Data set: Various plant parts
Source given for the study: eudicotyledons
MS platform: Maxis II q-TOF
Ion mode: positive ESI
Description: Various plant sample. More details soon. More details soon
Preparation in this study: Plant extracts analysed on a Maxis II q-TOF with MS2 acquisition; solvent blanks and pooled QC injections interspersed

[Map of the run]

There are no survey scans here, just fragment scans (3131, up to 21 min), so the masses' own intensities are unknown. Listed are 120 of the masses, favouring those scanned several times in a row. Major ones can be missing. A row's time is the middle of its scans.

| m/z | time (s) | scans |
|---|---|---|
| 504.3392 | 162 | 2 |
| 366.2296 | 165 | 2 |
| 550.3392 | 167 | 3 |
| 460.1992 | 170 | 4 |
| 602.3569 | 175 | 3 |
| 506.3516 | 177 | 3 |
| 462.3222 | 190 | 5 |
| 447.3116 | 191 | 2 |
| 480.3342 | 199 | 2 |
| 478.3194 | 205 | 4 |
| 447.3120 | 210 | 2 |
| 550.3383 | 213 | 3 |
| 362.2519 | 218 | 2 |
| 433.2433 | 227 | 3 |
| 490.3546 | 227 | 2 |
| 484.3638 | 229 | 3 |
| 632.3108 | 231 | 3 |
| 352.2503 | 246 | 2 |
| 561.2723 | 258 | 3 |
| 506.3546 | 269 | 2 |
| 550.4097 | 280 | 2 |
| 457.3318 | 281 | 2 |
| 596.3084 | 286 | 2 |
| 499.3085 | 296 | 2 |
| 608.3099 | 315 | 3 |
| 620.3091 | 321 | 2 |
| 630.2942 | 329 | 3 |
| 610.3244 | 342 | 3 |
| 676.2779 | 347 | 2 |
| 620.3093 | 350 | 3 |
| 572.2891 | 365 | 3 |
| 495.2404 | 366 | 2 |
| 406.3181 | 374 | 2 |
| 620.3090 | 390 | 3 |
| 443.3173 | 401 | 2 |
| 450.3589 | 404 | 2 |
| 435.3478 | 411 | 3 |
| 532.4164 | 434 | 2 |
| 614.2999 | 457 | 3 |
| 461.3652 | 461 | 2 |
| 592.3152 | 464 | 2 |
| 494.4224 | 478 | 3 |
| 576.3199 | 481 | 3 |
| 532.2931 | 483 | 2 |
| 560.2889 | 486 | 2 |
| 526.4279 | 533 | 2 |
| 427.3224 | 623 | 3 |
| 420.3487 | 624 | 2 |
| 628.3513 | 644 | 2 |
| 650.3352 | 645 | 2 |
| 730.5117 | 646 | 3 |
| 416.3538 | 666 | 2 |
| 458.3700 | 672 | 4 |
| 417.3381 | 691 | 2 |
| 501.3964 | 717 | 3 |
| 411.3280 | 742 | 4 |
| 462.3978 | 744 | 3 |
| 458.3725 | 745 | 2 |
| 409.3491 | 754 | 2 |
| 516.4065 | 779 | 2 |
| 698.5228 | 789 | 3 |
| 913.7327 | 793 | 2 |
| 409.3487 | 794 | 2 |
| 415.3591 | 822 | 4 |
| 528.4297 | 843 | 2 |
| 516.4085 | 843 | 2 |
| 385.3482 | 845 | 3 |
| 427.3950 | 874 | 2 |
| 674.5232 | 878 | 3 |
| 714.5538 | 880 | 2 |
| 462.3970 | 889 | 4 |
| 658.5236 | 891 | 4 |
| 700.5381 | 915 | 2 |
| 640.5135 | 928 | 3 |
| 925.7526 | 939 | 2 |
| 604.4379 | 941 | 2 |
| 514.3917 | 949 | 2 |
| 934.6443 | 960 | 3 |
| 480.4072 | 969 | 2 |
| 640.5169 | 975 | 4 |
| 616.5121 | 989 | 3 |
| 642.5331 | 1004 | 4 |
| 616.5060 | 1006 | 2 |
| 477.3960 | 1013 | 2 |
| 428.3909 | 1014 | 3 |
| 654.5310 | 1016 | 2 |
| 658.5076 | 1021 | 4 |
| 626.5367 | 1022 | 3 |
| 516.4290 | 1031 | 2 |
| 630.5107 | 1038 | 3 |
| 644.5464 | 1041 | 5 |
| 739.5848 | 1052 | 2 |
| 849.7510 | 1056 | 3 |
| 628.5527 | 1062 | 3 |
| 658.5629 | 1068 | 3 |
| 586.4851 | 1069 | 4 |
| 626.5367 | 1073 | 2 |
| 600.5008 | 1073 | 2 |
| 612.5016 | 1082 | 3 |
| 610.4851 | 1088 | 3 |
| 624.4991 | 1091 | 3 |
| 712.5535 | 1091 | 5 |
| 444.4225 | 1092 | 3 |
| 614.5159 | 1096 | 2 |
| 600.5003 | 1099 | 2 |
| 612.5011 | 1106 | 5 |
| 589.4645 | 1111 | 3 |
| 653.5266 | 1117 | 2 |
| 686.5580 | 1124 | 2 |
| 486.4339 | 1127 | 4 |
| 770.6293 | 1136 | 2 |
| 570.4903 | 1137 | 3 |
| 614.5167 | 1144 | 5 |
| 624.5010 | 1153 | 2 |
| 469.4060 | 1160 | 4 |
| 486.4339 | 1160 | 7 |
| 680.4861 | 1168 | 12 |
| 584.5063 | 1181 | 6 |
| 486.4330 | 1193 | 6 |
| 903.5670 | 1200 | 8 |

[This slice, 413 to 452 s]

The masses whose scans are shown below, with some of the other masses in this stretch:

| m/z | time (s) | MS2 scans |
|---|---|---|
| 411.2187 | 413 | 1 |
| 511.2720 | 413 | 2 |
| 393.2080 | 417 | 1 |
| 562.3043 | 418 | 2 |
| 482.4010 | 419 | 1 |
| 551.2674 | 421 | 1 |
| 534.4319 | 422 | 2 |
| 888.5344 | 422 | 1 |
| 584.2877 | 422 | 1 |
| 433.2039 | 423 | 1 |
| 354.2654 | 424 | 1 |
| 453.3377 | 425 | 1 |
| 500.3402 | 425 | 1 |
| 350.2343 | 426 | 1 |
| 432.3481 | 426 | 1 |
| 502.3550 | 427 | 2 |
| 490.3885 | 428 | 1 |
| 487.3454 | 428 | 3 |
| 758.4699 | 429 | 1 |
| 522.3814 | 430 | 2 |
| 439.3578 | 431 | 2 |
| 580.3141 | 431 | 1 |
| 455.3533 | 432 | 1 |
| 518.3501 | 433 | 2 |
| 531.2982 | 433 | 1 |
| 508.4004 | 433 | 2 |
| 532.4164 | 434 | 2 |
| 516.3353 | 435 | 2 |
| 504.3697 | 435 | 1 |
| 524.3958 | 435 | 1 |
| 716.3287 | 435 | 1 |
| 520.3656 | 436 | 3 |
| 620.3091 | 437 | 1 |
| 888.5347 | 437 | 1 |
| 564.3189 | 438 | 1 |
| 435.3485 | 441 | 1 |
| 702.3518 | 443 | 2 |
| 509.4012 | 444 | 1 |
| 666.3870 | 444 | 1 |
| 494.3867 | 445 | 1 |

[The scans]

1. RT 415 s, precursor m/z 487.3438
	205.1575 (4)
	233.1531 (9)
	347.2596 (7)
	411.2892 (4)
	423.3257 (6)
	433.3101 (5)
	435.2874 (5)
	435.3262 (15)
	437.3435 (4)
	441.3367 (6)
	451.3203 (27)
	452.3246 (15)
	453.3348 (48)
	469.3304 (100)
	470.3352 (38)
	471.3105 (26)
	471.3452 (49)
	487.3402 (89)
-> The ion is C30H47O5+.

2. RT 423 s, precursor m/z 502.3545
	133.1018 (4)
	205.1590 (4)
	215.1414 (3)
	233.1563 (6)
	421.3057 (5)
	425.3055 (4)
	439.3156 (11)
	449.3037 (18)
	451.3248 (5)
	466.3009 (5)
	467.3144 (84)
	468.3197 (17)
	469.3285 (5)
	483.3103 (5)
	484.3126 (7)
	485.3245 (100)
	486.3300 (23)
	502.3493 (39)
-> Ion C30H48NO5+, likely [M+NH4]+ of C30H44O5; structure open. (p = 0.84).
Peaks:
  502.3493 precursor
  485.3245 C30H45O5+ (loss of NH3)
  467.3144 C30H43O4+ (loss of H2O + NH3)
  449.3037 C30H41O3+ (loss of 2 H2O + NH3)
  425.3055 C28H41O3+ (loss of C2H7NO2)
  205.1590 C14H21O+

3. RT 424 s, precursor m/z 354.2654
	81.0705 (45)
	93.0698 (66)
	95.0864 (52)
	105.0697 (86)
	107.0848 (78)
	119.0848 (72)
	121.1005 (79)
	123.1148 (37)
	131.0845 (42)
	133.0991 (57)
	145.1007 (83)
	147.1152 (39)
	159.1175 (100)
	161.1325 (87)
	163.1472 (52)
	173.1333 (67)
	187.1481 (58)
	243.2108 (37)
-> Ion C20H36NO4+, likely [M+NH4]+ of C20H32O4; structure open. (p = 0.82). Likely class: Prenol lipids.
Peaks:
  243.2108 C18H27+
  187.1481 C14H19+
  173.1333 C13H17+
  159.1175 C12H15+
  145.1007 C11H13+
  131.0845 C10H11+
  119.0848 C9H11+
  107.0848 C8H11+
  105.0697 C8H9+
  95.0864 C7H11+
  93.0698 C7H9+
  81.0705 C6H9+

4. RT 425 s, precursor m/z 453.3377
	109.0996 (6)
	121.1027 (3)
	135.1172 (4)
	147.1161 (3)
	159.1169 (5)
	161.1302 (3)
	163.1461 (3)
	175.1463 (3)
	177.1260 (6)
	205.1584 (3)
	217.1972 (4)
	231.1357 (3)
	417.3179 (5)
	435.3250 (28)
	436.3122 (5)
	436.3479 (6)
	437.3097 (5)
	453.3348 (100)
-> The ion is C30H45O3+.

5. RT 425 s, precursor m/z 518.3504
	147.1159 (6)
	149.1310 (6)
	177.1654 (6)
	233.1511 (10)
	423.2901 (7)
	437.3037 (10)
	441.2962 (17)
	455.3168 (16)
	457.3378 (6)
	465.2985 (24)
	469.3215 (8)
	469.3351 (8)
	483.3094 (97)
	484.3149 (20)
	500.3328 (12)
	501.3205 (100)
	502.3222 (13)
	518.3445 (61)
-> Ion C30H48NO6+, likely [M+NH4]+ of C30H44O6; structure open. (p = 0.91).
Peaks:
  518.3445 precursor
  501.3205 C30H45O6+ (loss of NH3)
  483.3094 C30H43O5+ (loss of H2O + NH3)
  465.2985 C30H41O4+ (loss of 2 H2O + NH3)
  455.3168 C29H43O4+ (loss of CH5NO2)
  437.3037 C29H41O3+
  423.2901 C28H39O3+
  147.1159 C11H15+

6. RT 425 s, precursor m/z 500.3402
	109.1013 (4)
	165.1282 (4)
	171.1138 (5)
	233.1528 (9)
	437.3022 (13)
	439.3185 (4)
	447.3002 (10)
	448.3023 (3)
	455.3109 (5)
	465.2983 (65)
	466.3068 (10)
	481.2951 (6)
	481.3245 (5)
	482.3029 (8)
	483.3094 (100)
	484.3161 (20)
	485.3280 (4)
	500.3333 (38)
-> Ion C30H46NO5+, likely [M+NH4]+ of C30H42O5; structure open. (p = 0.93).
Peaks:
  500.3333 precursor
  484.3161 C30H44O5+•
  483.3094 C30H43O5+ (loss of NH3)
  466.3068 C30H42O4+•
  465.2983 C30H41O4+ (loss of H2O + NH3)
  447.3002 C26H41NO5+•
  233.1528 C15H21O2+
  109.1013 C8H13+

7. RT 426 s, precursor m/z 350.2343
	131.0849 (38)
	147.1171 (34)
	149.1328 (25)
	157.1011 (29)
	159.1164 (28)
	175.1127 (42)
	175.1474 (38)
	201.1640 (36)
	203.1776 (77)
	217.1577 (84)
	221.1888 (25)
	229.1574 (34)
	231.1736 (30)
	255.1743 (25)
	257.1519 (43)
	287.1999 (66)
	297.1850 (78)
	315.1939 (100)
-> The ion is C20H32NO4+. (p = 0.99).
Peaks:
  315.1939 C20H27O3+ (loss of H2O + NH3)
  297.1850 C20H25O2+ (loss of 2 H2O + NH3)
  287.1999 C19H27O2+ (loss of CH5NO2)
  255.1743 C18H23O+
  231.1736 C16H23O+ (loss of C4H9NO3)
  229.1574 C16H21O+ (loss of C4H11NO3)
  221.1888 C15H25O+ (loss of C5H7NO3)
  217.1577 C15H21O+ (loss of C5H11NO3)
  201.1640 C15H21+ (loss of C5H11NO4)
  175.1127 C12H15O+ (loss of C8H17NO3)
  159.1164 C12H15+ (loss of C8H17NO4)
  157.1011 C12H13+ (loss of C8H19NO4)
  147.1171 C11H15+
  131.0849 C10H11+

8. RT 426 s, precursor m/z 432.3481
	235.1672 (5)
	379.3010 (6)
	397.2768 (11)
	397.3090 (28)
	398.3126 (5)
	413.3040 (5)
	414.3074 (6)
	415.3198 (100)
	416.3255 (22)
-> Ion C27H46NO3+, likely [M+NH4]+ of C27H42O3; structure open. This scan alone may not settle the call. (p = 0.92).
Peaks:
  415.3198 C27H43O3+ (loss of NH3)
  397.3090 C27H41O2+ (loss of H2O + NH3)
  379.3010 C27H39O+ (loss of 2 H2O + NH3)

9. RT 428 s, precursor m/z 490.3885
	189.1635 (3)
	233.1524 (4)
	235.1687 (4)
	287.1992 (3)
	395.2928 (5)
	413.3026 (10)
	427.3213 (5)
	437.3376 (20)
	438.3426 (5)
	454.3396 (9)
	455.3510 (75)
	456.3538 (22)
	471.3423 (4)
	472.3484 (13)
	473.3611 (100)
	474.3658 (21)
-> Ion C30H52NO4+, likely [M+NH4]+ of C30H48O4; structure open. (p = 0.96).
Peaks:
  473.3611 C30H49O4+ (loss of NH3)
  455.3510 C30H47O3+ (loss of H2O + NH3)
  427.3213 C28H43O3+
  413.3026 C27H41O3+
  395.2928 C27H39O2+

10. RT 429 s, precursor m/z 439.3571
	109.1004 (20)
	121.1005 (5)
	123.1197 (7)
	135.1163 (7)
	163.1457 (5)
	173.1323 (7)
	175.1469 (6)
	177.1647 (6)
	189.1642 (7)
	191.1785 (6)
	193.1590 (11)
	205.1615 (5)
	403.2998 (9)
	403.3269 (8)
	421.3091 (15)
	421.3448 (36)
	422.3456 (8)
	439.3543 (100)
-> Tentative composition C30H47O2+. (p = 0.79).
Peaks:
  439.3543 precursor
  421.3448 C30H45O+ (loss of H2O)
  193.1590 C13H21O+
  177.1647 C13H21+
  173.1323 C13H17+
  109.1004 C8H13+

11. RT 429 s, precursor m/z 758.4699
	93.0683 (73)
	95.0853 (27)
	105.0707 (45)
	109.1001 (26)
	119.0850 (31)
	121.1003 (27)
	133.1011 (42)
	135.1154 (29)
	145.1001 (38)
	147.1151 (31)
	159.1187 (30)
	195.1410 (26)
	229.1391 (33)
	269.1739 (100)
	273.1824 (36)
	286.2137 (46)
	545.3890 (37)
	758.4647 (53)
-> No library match. Formula: undetermined. Fragments with one fitting formula: 119.0850 C9H11+, 105.0707 C8H9+, 95.0853 C7H11+.

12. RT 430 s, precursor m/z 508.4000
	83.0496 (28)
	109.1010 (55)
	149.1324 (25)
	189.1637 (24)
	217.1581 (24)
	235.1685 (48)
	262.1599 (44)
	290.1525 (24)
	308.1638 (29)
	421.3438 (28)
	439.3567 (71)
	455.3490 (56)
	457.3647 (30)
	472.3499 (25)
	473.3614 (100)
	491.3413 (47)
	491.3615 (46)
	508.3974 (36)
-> The ion is C30H54NO5+. (p = 1.00).
Peaks:
  508.3974 precursor
  473.3614 C30H49O4+ (loss of H2O + NH3)
  262.1599 C19H20N+
  235.1685 C15H23O2+
  217.1581 C15H21O+
  109.1010 C8H13+
  83.0496 C5H7O+

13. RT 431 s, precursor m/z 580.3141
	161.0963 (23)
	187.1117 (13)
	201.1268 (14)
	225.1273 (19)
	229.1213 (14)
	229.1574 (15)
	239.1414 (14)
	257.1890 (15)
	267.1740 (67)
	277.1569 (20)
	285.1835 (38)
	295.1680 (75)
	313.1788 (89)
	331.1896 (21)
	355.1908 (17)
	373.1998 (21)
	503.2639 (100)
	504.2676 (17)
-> Ion C30H46NO10+, likely [M+NH4]+ of C30H42O10; structure open. (p = 1.00). Likely class: Prenol lipids.
Peaks:
  503.2639 C28H39O8+ (loss of C2H7NO2)
  373.1998 C22H29O5+
  355.1908 C22H27O4+
  331.1896 C20H27O4+
  313.1788 C20H25O3+
  295.1680 C20H23O2+
  285.1835 C19H25O2+
  267.1740 C19H23O+
  257.1890 C18H25O+
  229.1574 C16H21O+
  229.1213 C15H17O2+
  225.1273 C16H17O+
  201.1268 C14H17O+
  187.1117 C13H15O+
  161.0963 C11H13O+

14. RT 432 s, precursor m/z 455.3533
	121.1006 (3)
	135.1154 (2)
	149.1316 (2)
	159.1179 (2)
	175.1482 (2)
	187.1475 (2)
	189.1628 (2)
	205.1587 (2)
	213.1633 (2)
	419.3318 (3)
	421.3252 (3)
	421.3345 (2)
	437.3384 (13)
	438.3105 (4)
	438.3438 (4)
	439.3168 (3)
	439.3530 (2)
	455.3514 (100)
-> Ion C30H47O3+, likely [M+H]+ of C30H46O3; structure open.

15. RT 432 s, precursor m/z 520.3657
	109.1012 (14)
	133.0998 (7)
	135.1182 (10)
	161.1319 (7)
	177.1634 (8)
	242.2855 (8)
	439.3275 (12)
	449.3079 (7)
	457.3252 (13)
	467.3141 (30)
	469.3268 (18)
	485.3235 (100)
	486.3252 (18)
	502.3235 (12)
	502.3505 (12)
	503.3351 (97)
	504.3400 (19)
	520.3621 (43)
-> Ion C30H50NO6+, likely [M+NH4]+ of C30H46O6; structure open. (p = 0.93).
Peaks:
  520.3621 precursor
  503.3351 C30H47O6+ (loss of NH3)
  502.3505 C30H48NO5+ (loss of H2O)
  485.3235 C30H45O5+ (loss of H2O + NH3)
  467.3141 C30H43O4+ (loss of 2 H2O + NH3)
  439.3275 C25H45NO5+•
  242.2855 C16H36N+
  177.1634 C13H21+
  109.1012 C8H13+

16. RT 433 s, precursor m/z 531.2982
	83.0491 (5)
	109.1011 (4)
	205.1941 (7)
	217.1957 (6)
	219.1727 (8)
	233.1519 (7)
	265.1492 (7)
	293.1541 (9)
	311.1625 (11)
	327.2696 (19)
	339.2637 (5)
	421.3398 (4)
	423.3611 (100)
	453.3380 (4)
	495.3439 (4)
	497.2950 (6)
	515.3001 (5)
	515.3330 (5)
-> Tentative composition C30H43O8+. Some main peaks are unassigned, so the spectrum may be mixed.

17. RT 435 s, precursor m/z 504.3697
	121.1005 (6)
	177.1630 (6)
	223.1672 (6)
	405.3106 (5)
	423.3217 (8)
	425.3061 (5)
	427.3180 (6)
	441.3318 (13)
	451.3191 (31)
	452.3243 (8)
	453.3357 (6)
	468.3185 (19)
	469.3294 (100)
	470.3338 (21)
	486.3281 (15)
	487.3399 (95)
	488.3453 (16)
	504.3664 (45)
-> Ion C30H50NO5+, likely [M+NH4]+ of C30H46O5; structure open. (p = 0.95).
Peaks:
  504.3664 precursor
  487.3399 C30H47O5+ (loss of NH3)
  469.3294 C30H45O4+ (loss of H2O + NH3)
  451.3191 C30H43O3+ (loss of 2 H2O + NH3)
  427.3180 C28H43O3+ (loss of C2H7NO2)
  425.3061 C28H41O3+
  177.1630 C13H21+

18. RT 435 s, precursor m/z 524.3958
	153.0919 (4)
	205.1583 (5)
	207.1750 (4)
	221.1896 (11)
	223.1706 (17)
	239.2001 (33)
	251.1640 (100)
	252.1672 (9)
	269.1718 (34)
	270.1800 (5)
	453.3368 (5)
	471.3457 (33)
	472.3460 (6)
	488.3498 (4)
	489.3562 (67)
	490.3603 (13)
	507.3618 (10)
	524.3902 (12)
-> Tentative composition C30H54NO6+. (p = 0.72).
Peaks:
  524.3902 precursor
  489.3562 C30H49O5+ (loss of H2O + NH3)
  471.3457 C30H47O4+ (loss of 2 H2O + NH3)
  453.3368 C30H45O3+
  251.1640 C15H23O3+
  239.2001 C15H27O2+
  221.1896 C15H25O+
  205.1583 C14H21O+
  153.0919 C9H13O2+

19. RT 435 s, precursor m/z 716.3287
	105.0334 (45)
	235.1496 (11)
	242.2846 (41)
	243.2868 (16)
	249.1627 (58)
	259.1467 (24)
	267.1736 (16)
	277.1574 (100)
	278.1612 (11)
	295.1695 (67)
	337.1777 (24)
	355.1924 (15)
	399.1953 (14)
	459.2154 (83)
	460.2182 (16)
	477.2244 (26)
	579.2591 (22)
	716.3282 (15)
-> The ion is C37H50NO13+. (p = 0.98).
Peaks:
  716.3282 precursor
  579.2591 C33H39O9+ (loss of C4H11NO4)
  477.2244 C29H33O6+
  459.2154 C29H31O5+
  399.1953 C27H27O3+
  337.1777 C22H25O3+
  295.1695 C20H23O2+
  277.1574 C20H21O+
  267.1736 C19H23O+
  259.1467 C20H19+
  249.1627 C19H21+
  242.2846 C16H36N+
  105.0334 C7H5O+

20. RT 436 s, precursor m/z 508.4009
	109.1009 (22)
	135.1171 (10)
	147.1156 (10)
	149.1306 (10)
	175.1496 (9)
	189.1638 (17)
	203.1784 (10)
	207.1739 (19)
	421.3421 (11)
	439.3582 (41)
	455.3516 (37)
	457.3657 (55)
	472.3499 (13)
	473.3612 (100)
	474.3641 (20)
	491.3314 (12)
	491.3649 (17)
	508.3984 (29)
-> Ion C30H54NO5+, likely [M+NH4]+ of C30H50O5; structure open. (p = 0.98).
Peaks:
  508.3984 precursor
  473.3612 C30H49O4+ (loss of H2O + NH3)
  455.3516 C30H47O3+ (loss of 2 H2O + NH3)
  207.1739 C14H23O+
  109.1009 C8H13+

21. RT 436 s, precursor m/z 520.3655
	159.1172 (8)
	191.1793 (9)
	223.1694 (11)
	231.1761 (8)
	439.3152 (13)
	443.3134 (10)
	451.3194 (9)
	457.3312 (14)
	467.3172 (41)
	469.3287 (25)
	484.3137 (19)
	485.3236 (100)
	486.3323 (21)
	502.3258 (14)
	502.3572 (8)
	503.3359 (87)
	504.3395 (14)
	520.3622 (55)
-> Tentative composition C30H50NO6+. This ion alone may not settle the call. (p = 0.84).
Peaks:
  520.3622 precursor
  503.3359 C30H47O6+ (loss of NH3)
  502.3258 C30H46O6+•
  486.3323 C30H46O5+•
  485.3236 C30H45O5+ (loss of H2O + NH3)
  467.3172 C30H43O4+ (loss of 2 H2O + NH3)
  457.3312 C29H45O4+ (loss of CH5NO2)
  443.3134 C28H43O4+ (loss of C2H7NO2)
  223.1694 C14H23O2+
  159.1172 C12H15+

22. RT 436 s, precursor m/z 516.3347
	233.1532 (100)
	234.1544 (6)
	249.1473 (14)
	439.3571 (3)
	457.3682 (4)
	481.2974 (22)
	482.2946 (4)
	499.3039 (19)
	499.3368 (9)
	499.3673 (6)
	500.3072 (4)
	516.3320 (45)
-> Tentative composition C30H46NO6+. (p = 0.86).
Peaks:
  516.3320 precursor
  499.3039 C30H43O6+ (loss of NH3)
  481.2974 C30H41O5+ (loss of H2O + NH3)
  249.1473 C15H21O3+
  233.1532 C15H21O2+

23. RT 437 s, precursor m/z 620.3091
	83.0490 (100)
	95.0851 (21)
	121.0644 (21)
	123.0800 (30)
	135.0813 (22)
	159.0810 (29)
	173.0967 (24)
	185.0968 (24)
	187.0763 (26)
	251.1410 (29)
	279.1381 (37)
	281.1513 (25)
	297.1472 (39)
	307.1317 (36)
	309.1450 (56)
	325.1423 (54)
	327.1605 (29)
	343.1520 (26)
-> Tentative composition C32H46NO11+. (p = 0.54).
Peaks:
  343.1520 C20H23O5+
  327.1605 C20H23O4+
  325.1423 C20H21O4+
  307.1317 C20H19O3+
  297.1472 C19H21O3+
  279.1381 C19H19O2+
  187.0763 C12H11O2+
  185.0968 C13H13O+
  173.0967 C12H13O+
  159.0810 C11H11O+
  135.0813 C9H11O+
  123.0800 C8H11O+
  121.0644 C8H9O+
  95.0851 C7H11+
  83.0490 C5H7O+

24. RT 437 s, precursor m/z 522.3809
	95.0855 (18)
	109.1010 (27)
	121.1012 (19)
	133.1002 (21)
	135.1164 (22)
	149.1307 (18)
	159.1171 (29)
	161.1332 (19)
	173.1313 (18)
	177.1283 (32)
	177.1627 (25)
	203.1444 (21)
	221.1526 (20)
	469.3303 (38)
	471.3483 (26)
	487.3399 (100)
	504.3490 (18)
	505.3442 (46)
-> Tentative composition C30H52NO6+. (p = 0.85).
Peaks:
  487.3399 C30H47O5+ (loss of H2O + NH3)
  469.3303 C30H45O4+ (loss of 2 H2O + NH3)
  221.1526 C14H21O2+
  177.1627 C13H21+
  177.1283 C12H17O+
  159.1171 C12H15+
  109.1010 C8H13+
  95.0855 C7H11+

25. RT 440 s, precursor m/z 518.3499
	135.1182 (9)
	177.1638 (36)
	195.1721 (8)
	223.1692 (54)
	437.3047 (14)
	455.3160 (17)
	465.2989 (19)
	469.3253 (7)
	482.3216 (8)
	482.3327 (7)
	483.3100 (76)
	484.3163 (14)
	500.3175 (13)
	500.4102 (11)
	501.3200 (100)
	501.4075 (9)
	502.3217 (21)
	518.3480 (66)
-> Tentative composition C30H48NO6+. (p = 0.88).
Peaks:
  518.3480 precursor
  501.3200 C30H45O6+ (loss of NH3)
  483.3100 C30H43O5+ (loss of H2O + NH3)
  465.2989 C30H41O4+ (loss of 2 H2O + NH3)
  455.3160 C29H43O4+ (loss of CH5NO2)
  437.3047 C29H41O3+
  223.1692 C14H23O2+
  177.1638 C13H21+

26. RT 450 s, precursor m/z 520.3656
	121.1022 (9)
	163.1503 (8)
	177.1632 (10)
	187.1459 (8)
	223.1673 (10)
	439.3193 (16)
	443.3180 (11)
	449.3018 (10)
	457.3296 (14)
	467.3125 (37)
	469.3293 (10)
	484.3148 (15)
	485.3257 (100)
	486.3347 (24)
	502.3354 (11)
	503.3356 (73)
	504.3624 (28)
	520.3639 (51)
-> Ion C30H50NO6+, likely [M+NH4]+ of C30H46O6; structure open. (p = 0.93).
Peaks:
  520.3639 precursor
  503.3356 C30H47O6+ (loss of NH3)
  486.3347 C30H46O5+•
  485.3257 C30H45O5+ (loss of H2O + NH3)
  457.3296 C29H45O4+ (loss of CH5NO2)
  443.3180 C28H43O4+ (loss of C2H7NO2)
  439.3193 C29H43O3+
  177.1632 C13H21+

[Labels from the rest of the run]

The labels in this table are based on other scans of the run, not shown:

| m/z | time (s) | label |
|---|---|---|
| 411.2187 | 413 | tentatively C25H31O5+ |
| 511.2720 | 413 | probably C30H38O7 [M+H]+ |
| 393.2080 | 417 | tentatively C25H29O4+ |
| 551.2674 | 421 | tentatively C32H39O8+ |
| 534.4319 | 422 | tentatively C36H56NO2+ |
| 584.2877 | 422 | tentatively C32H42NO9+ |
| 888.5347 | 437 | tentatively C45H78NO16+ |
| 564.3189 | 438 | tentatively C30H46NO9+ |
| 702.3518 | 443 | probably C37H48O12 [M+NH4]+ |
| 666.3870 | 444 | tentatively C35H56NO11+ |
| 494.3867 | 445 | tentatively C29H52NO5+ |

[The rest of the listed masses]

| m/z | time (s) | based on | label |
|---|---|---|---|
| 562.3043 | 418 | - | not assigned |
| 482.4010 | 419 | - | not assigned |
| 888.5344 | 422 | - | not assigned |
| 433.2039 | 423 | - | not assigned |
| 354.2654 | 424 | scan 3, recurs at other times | probably C20H32O4 [M+NH4]+ (perhaps background, or a peak's tail) |
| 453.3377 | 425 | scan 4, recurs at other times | probably C30H45O3+ (perhaps background, or a peak's tail) |
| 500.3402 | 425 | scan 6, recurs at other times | probably C30H42O5 [M+NH4]+ (perhaps background, or a peak's tail) |
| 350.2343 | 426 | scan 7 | C20H32NO4+ |
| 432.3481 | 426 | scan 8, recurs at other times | probably C27H42O3 [M+NH4]+ (perhaps background, or a peak's tail) |
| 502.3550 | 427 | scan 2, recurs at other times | probably C30H44O5 [M+NH4]+ (perhaps background, or a peak's tail) |
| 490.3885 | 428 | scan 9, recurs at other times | probably C30H48O4 [M+NH4]+ (perhaps background, or a peak's tail) |
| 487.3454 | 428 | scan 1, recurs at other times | probably C30H47O5+ (perhaps background, or a peak's tail) |
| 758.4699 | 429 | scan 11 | not assigned |
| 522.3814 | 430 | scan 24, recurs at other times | tentatively C30H52NO6+ (perhaps background, or a peak's tail) |
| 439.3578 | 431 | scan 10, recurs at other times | tentatively C30H47O2+ (perhaps background, or a peak's tail) |
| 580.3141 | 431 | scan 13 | probably C30H42O10 [M+NH4]+ |
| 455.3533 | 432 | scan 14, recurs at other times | probably C30H46O3 [M+H]+ (perhaps background, or a peak's tail) |
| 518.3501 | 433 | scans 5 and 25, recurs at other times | probably C30H44O6 [M+NH4]+ (perhaps background, or a peak's tail) |
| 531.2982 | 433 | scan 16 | tentatively C30H43O8+ (the spectrum may be mixed) |
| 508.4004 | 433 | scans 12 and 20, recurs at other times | probably C30H50O5 [M+NH4]+ (perhaps background, or a peak's tail) |
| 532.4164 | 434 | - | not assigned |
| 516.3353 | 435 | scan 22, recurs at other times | tentatively C30H46NO6+ (perhaps background, or a peak's tail) |
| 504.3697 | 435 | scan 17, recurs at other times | probably C30H46O5 [M+NH4]+ (perhaps background, or a peak's tail) |
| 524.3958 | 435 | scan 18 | tentatively C30H54NO6+ |
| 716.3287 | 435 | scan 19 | C37H50NO13+ |
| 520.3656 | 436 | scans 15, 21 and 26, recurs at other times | probably C30H46O6 [M+NH4]+ (perhaps background, or a peak's tail) |
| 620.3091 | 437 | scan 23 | tentatively C32H46NO11+ |
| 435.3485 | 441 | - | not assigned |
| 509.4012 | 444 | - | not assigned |